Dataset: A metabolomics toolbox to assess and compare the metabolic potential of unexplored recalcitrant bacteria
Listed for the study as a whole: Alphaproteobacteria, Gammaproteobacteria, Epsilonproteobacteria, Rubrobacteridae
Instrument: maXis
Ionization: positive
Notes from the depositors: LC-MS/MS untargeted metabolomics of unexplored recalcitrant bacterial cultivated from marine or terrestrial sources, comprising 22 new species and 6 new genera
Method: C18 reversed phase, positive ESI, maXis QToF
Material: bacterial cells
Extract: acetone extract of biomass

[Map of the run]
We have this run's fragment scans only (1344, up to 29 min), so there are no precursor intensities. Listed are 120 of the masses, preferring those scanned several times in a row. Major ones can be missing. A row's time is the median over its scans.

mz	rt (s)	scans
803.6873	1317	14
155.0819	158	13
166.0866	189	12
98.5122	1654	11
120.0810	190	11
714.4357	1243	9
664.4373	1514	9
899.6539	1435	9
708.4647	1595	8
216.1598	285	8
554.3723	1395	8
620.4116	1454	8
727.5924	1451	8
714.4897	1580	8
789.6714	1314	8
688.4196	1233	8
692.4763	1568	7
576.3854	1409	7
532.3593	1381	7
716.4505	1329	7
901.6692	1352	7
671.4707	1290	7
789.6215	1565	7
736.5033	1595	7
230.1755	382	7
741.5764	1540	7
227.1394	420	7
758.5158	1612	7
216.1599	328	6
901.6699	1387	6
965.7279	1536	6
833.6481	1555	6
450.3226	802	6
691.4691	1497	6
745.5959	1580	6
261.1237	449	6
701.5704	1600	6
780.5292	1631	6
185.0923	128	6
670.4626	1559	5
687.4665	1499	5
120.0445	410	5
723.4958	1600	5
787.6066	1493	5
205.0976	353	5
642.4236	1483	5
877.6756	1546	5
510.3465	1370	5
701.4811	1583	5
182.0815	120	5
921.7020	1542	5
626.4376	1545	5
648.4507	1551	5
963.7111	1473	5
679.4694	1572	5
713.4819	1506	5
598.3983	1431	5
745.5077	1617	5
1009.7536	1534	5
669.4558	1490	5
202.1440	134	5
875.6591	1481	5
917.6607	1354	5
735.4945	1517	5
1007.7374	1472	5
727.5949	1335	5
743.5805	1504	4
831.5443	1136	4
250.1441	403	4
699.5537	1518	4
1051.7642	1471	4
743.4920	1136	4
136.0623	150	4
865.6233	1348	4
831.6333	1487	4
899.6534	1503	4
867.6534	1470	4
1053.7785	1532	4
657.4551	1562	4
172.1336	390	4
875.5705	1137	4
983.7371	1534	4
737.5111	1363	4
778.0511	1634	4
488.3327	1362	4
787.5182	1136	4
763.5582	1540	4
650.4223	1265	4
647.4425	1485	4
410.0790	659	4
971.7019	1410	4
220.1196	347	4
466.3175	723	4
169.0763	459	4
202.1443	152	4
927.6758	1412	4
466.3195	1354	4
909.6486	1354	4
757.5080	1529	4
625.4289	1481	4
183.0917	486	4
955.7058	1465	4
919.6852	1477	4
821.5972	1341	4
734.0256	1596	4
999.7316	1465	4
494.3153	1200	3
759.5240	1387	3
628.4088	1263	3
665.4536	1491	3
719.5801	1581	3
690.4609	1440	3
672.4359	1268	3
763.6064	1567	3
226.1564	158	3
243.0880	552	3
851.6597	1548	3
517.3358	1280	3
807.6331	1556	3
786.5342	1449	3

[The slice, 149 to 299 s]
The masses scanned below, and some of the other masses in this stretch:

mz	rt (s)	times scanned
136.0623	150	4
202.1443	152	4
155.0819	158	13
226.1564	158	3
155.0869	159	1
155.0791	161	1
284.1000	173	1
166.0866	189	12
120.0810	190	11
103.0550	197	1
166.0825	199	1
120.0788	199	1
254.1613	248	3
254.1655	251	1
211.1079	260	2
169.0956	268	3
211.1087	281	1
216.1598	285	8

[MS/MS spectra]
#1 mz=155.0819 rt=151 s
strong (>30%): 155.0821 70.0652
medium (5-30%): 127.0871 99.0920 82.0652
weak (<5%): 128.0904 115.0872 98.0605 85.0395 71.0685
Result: Cyclo-prolylglycine, O=C1NCC(=O)N2CCCC12 or a close isomer (C7H10N2O2, [M+H]+). Estimated probability 0.91. Likely class: Carboxylic acids and derivatives.
Annotated peaks:
  70.0652 = C4H8N+
  82.0652 = C5H8N+
  85.0395 = C3H5N2O+
  98.0605 = C5H8NO+
  99.0920 = C5H11N2+
  127.0871 = C6H11N2O+
  155.0821 = C7H11N2O2+ (precursor)

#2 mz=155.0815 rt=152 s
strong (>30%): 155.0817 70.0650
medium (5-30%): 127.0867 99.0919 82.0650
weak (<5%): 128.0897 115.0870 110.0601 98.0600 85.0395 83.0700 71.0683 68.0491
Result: Cyclo-prolylglycine, O=C1NCC(=O)N2CCCC12 or a close isomer (C7H10N2O2, [M+H]+). Estimated probability 0.91.
Annotated peaks:
  70.0650 = C4H8N+
  82.0650 = C5H8N+
  85.0395 = C3H5N2O+
  98.0600 = C5H8NO+
  99.0919 = C5H11N2+
  127.0867 = C6H11N2O+
  155.0817 = C7H11N2O2+ (precursor)

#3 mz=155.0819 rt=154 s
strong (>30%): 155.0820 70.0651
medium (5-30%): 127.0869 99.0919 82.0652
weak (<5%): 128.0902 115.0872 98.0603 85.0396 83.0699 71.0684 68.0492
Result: Cyclo-prolylglycine, O=C1NCC(=O)N2CCCC12 or a close isomer (C7H10N2O2, [M+H]+). Estimated probability 0.91.
Annotated peaks:
  70.0651 = C4H8N+
  82.0652 = C5H8N+
  85.0396 = C3H5N2O+
  99.0919 = C5H11N2+
  127.0869 = C6H11N2O+
  155.0820 = C7H11N2O2+ (precursor)

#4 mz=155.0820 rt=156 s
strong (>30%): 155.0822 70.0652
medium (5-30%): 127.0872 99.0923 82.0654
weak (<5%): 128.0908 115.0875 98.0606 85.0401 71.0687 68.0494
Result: Cyclo-prolylglycine, O=C1NCC(=O)N2CCCC12 or a close isomer (C7H10N2O2, [M+H]+). Estimated probability 0.91. Likely class: Carboxylic acids and derivatives.
Annotated peaks:
  70.0652 = C4H8N+
  82.0654 = C5H8N+
  85.0401 = C3H5N2O+
  98.0606 = C5H8NO+
  99.0923 = C5H11N2+
  127.0872 = C6H11N2O+
  155.0822 = C7H11N2O2+ (precursor)

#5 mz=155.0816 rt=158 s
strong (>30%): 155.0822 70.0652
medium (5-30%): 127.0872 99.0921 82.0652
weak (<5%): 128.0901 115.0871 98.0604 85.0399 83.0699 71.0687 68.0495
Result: Cyclo-prolylglycine, O=C1NCC(=O)N2CCCC12 or a close isomer (C7H10N2O2, [M+H]+). Estimated probability 0.91. Likely class: Carboxylic acids and derivatives.
Annotated peaks:
  70.0652 = C4H8N+
  82.0652 = C5H8N+
  85.0399 = C3H5N2O+
  98.0604 = C5H8NO+
  99.0921 = C5H11N2+
  127.0872 = C6H11N2O+
  155.0822 = C7H11N2O2+ (precursor)

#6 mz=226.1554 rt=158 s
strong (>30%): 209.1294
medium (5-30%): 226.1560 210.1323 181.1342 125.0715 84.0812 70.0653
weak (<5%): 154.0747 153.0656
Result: C11H20N3O2+; most likely C11H19N3O2 as [M+H]+. No structure assigned. Estimated probability 0.82. Likely class: Carboxylic acids and derivatives.
Annotated peaks:
  70.0653 = C4H8N+
  84.0812 = C5H10N+
  125.0715 = C6H9N2O+
  181.1342 = C10H17N2O+
  209.1294 = C11H17N2O2+
  226.1560 = C11H20N3O2+ (precursor)

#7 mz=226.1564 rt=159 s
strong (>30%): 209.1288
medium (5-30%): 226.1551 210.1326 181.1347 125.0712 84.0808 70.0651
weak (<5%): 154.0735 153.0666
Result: C11H20N3O2+; most likely C11H19N3O2 as [M+H]+. No structure assigned. Estimated probability 0.81.
Annotated peaks:
  70.0651 = C4H8N+
  84.0808 = C5H10N+
  125.0712 = C6H9N2O+
  181.1347 = C10H17N2O+
  209.1288 = C11H17N2O2+
  226.1551 = C11H20N3O2+ (precursor)

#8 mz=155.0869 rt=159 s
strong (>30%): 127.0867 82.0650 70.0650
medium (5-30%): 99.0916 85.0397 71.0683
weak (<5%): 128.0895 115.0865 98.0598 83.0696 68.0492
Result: No annotation.

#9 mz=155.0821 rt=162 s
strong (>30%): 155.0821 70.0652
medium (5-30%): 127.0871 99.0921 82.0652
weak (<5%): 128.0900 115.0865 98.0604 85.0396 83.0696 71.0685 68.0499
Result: Cyclo-prolylglycine, O=C1NCC(=O)N2CCCC12 or a close isomer (C7H10N2O2, [M+H]+). Estimated probability 0.91. Likely class: Carboxylic acids and derivatives.
Annotated peaks:
  70.0652 = C4H8N+
  82.0652 = C5H8N+
  85.0396 = C3H5N2O+
  98.0604 = C5H8NO+
  99.0921 = C5H11N2+
  127.0871 = C6H11N2O+
  155.0821 = C7H11N2O2+ (precursor)

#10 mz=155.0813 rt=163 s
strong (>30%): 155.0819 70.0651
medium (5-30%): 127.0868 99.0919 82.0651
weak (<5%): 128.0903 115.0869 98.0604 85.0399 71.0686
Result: Cyclo-prolylglycine, O=C1NCC(=O)N2CCCC12 or a close isomer (C7H10N2O2, [M+H]+). Estimated probability 0.91.
Annotated peaks:
  70.0651 = C4H8N+
  82.0651 = C5H8N+
  85.0399 = C3H5N2O+
  98.0604 = C5H8NO+
  99.0919 = C5H11N2+
  127.0868 = C6H11N2O+
  155.0819 = C7H11N2O2+ (precursor)

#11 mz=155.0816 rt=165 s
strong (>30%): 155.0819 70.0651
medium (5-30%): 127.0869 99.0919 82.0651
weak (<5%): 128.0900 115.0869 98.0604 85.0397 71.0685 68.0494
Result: Cyclo-prolylglycine, O=C1NCC(=O)N2CCCC12 or a close isomer (C7H10N2O2, [M+H]+). Estimated probability 0.91.
Annotated peaks:
  70.0651 = C4H8N+
  82.0651 = C5H8N+
  85.0397 = C3H5N2O+
  98.0604 = C5H8NO+
  99.0919 = C5H11N2+
  127.0869 = C6H11N2O+
  155.0819 = C7H11N2O2+ (precursor)

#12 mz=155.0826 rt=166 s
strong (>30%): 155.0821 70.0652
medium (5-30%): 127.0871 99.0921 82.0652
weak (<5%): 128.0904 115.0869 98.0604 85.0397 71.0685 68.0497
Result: Cyclo-prolylglycine, O=C1NCC(=O)N2CCCC12 or a close isomer (C7H10N2O2, [M+H]+). Estimated probability 0.91.
Annotated peaks:
  70.0652 = C4H8N+
  82.0652 = C5H8N+
  85.0397 = C3H5N2O+
  99.0921 = C5H11N2+
  127.0871 = C6H11N2O+
  155.0821 = C7H11N2O2+ (precursor)

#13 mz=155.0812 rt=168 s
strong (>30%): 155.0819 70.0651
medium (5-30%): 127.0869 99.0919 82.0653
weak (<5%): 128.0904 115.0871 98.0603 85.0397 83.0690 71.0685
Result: Cyclo-prolylglycine, O=C1NCC(=O)N2CCCC12 or a close isomer (C7H10N2O2, [M+H]+). Estimated probability 0.91.
Annotated peaks:
  70.0651 = C4H8N+
  82.0653 = C5H8N+
  85.0397 = C3H5N2O+
  98.0603 = C5H8NO+
  99.0919 = C5H11N2+
  127.0869 = C6H11N2O+
  155.0819 = C7H11N2O2+ (precursor)

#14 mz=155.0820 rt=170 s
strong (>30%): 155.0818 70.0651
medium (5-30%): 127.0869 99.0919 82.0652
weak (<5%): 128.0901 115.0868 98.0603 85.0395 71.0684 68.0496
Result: Cyclo-prolylglycine, O=C1NCC(=O)N2CCCC12 or a close isomer (C7H10N2O2, [M+H]+). Estimated probability 0.91.
Annotated peaks:
  70.0651 = C4H8N+
  82.0652 = C5H8N+
  85.0395 = C3H5N2O+
  98.0603 = C5H8NO+
  99.0919 = C5H11N2+
  127.0869 = C6H11N2O+
  155.0818 = C7H11N2O2+ (precursor)

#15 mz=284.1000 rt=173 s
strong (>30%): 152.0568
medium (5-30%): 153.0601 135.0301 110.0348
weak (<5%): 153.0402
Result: C10H14N5O5+; most likely C10H13N5O5 as [M+H]+. No structure assigned. Estimated probability 1.00.
Chance of each structure for C10H13N5O5 [M+H]+:
  Guanosine, Nc1nc2c(ncn2C2OC(CO)C(O)C2O)c(=O)[nH]1 0.43
  not listed 0.57
Annotated peaks:
  110.0348 = C4H4N3O+
  135.0301 = C5H3N4O+
  152.0568 = C5H6N5O+

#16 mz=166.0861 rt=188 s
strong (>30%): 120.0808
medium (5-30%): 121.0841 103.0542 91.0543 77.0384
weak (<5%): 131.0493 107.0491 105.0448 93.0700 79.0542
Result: Phenylalanine, C9H11NO2, [M+H]+, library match (level 2). SMILES NC(Cc1ccccc1)C(=O)O.
Annotated peaks:
  77.0384 = C6H5+ phenyl
  79.0542 = C6H7+ (piece *c1ccccc1)
  91.0543 = C7H7+ benzyl/tropylium
  93.0700 = C7H9+ (piece *Cc1ccccc1)
  103.0542 = C8H7+
  107.0491 = C7H7O+
  120.0808 = C8H10N+ phenylalanine immonium

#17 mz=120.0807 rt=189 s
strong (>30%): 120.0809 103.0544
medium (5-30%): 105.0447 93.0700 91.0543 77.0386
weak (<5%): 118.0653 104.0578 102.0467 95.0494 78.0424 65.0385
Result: The ion is C8H10N+. Possibly formed in the source. Estimated probability 1.00.
Annotated peaks:
  65.0385 = C5H5+
  77.0386 = C6H5+
  91.0543 = C7H7+
  93.0700 = C7H9+
  103.0544 = C8H7+
  120.0809 = C8H10N+ (precursor)

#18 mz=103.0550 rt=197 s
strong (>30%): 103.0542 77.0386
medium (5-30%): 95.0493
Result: The ion is C8H7+. Estimated probability 1.00.
Annotated peaks:
  77.0386 = C6H5+
  103.0542 = C8H7+ (precursor)

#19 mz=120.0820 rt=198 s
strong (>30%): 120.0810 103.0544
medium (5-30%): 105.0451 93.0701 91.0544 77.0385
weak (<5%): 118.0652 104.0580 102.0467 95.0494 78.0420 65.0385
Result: Neutral losses: NH3 to 103.0544, HCN to 93.0701. Fragments with one fitting formula: 118.0652 C8H8N+, 103.0544 C8H7+, 93.0701 C7H9+, 91.0544 C7H7+, 77.0385 C6H5+, 65.0385 C5H5+.

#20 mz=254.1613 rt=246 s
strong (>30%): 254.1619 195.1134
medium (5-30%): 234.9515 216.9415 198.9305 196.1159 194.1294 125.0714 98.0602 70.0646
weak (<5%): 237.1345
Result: [M+H]+ of C11H19N5O2; a weak lead is Verpacamide A, NC(N)=NCCCC1NC(=O)C2CCCN2C1=O or something close to it. Estimated probability 0.58.
Annotated peaks:
  70.0646 = C4H8N+
  98.0602 = C5H8NO+
  125.0714 = C6H9N2O+
  194.1294 = C10H16N3O+
  195.1134 = C10H15N2O2+
  237.1345 = C11H17N4O2+
  254.1619 = C11H20N5O2+ (precursor)

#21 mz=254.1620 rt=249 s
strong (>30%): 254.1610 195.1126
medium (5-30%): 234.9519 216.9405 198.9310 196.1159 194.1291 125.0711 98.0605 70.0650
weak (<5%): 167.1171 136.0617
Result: [M+H]+ of C11H19N5O2; a weak lead is Verpacamide A, NC(N)=NCCCC1NC(=O)C2CCCN2C1=O or something close to it. Estimated probability 0.58. Likely class: Carboxylic acids and derivatives.
Annotated peaks:
  70.0650 = C4H8N+
  98.0605 = C5H8NO+
  125.0711 = C6H9N2O+
  194.1291 = C10H16N3O+
  195.1126 = C10H15N2O2+
  254.1610 = C11H20N5O2+ (precursor)

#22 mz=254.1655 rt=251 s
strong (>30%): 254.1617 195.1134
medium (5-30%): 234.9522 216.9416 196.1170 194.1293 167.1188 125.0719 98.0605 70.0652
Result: Fragments with one fitting formula: 70.0652 C4H8N+.

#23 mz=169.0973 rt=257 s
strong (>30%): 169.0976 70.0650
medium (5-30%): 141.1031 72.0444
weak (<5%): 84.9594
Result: The ion is C8H13N2O2+. Estimated probability 1.00.
Chance of each structure for C8H14N2O3 [M+H-H2O]+:
  Alanyl-proline, CC(N)C(=O)N1CCCC1C(=O)O 0.29
  not listed 0.71
Annotated peaks:
  70.0650 = C4H8N+
  72.0444 = C3H6NO+
  141.1031 = C7H13N2O+
  169.0976 = C8H13N2O2+ (precursor)

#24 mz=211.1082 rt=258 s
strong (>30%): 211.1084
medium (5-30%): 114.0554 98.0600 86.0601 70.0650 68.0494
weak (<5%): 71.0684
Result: [M+H]+ of C10H14N2O3; a weak lead is Cyclic-Pro-hyp, O=C1C2CC(O)CN2C(=O)C2CCCN12 or something close to it. Estimated probability 0.60. Likely class: Carboxylic acids and derivatives.
Annotated peaks:
  68.0494 = C4H6N+
  70.0650 = C4H8N+
  86.0601 = C4H8NO+
  98.0600 = C5H8NO+
  114.0554 = C5H8NO2+
  211.1084 = C10H15N2O3+ (precursor)

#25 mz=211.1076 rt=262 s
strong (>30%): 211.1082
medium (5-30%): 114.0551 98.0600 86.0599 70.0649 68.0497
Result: [M+H]+ of C10H14N2O3; a weak lead is Cyclic-Pro-hyp, O=C1C2CC(O)CN2C(=O)C2CCCN12 or something close to it. Estimated probability 0.60.
Annotated peaks:
  68.0497 = C4H6N+
  70.0649 = C4H8N+
  86.0599 = C4H8NO+
  98.0600 = C5H8NO+
  114.0551 = C5H8NO2+
  211.1082 = C10H15N2O3+ (precursor)

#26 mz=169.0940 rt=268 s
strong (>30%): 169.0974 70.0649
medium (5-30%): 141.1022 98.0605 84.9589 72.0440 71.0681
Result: Fragments with one fitting formula: 72.0440 C3H6NO+, 70.0649 C4H8N+.

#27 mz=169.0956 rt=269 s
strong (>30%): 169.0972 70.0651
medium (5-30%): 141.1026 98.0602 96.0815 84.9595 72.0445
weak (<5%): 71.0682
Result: Fragments with one fitting formula: 141.1026 C7H13N2O+, 72.0445 C3H6NO+, 70.0651 C4H8N+.

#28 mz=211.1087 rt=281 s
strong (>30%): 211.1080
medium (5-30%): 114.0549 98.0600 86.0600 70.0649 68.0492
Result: [M+H]+ of C10H14N2O3; a weak lead is Cyclic-Pro-hyp, O=C1C2CC(O)CN2C(=O)C2CCCN12 or something close to it. Estimated probability 0.60.
Annotated peaks:
  68.0492 = C4H6N+
  70.0649 = C4H8N+
  86.0600 = C4H8NO+
  98.0600 = C5H8NO+
  114.0549 = C5H8NO2+
  211.1080 = C10H15N2O3+ (precursor)

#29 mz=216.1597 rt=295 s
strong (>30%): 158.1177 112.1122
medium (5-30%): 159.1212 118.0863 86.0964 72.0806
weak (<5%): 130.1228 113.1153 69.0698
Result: C11H22NO3+; most likely C11H21NO3 as [M+H]+. No structure assigned. Estimated probability 0.99.
Chance of each structure for C11H21NO3 [M+H]+:
  CCC(C)C(NC(C)CC(C)=O)C(=O)O 0.38
  CC(=O)CC(C)NC(CC(C)C)C(=O)O 0.03
  not listed 0.59
Annotated peaks:
  72.0806 = C4H10N+
  86.0964 = C5H12N+
  112.1122 = C7H14N+
  118.0863 = C5H12NO2+
  130.1228 = C7H16NO+
  158.1177 = C8H16NO2+

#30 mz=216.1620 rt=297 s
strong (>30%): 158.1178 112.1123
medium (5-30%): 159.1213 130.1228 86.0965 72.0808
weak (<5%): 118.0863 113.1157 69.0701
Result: No confident match or formula.

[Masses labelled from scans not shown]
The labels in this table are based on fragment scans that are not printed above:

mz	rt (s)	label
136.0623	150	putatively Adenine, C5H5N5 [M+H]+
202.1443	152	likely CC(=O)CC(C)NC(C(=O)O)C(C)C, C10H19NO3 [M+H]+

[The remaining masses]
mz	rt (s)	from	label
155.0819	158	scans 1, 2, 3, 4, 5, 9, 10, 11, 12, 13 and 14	Cyclo-prolylglycine or an isomer, C7H10N2O2 [M+H]+
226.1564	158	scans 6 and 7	probably C11H19N3O2 [M+H]+
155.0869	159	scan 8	no label
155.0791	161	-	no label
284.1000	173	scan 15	probably C10H13N5O5 [M+H]+
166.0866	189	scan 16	putatively Phenylalanine, C9H11NO2 [M+H]+
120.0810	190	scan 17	C8H10N+
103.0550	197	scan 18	C8H7+
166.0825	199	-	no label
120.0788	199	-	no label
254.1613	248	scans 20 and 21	tentatively Verpacamide A or an isomer, C11H19N5O2 [M+H]+
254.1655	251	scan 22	no label
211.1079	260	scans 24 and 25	tentatively Cyclic-Pro-hyp or an isomer, C10H14N2O3 [M+H]+
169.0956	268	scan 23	C8H13N2O2+
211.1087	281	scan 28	tentatively Cyclic-Pro-hyp or an isomer, C10H14N2O3 [M+H]+
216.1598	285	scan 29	probably C11H21NO3 [M+H]+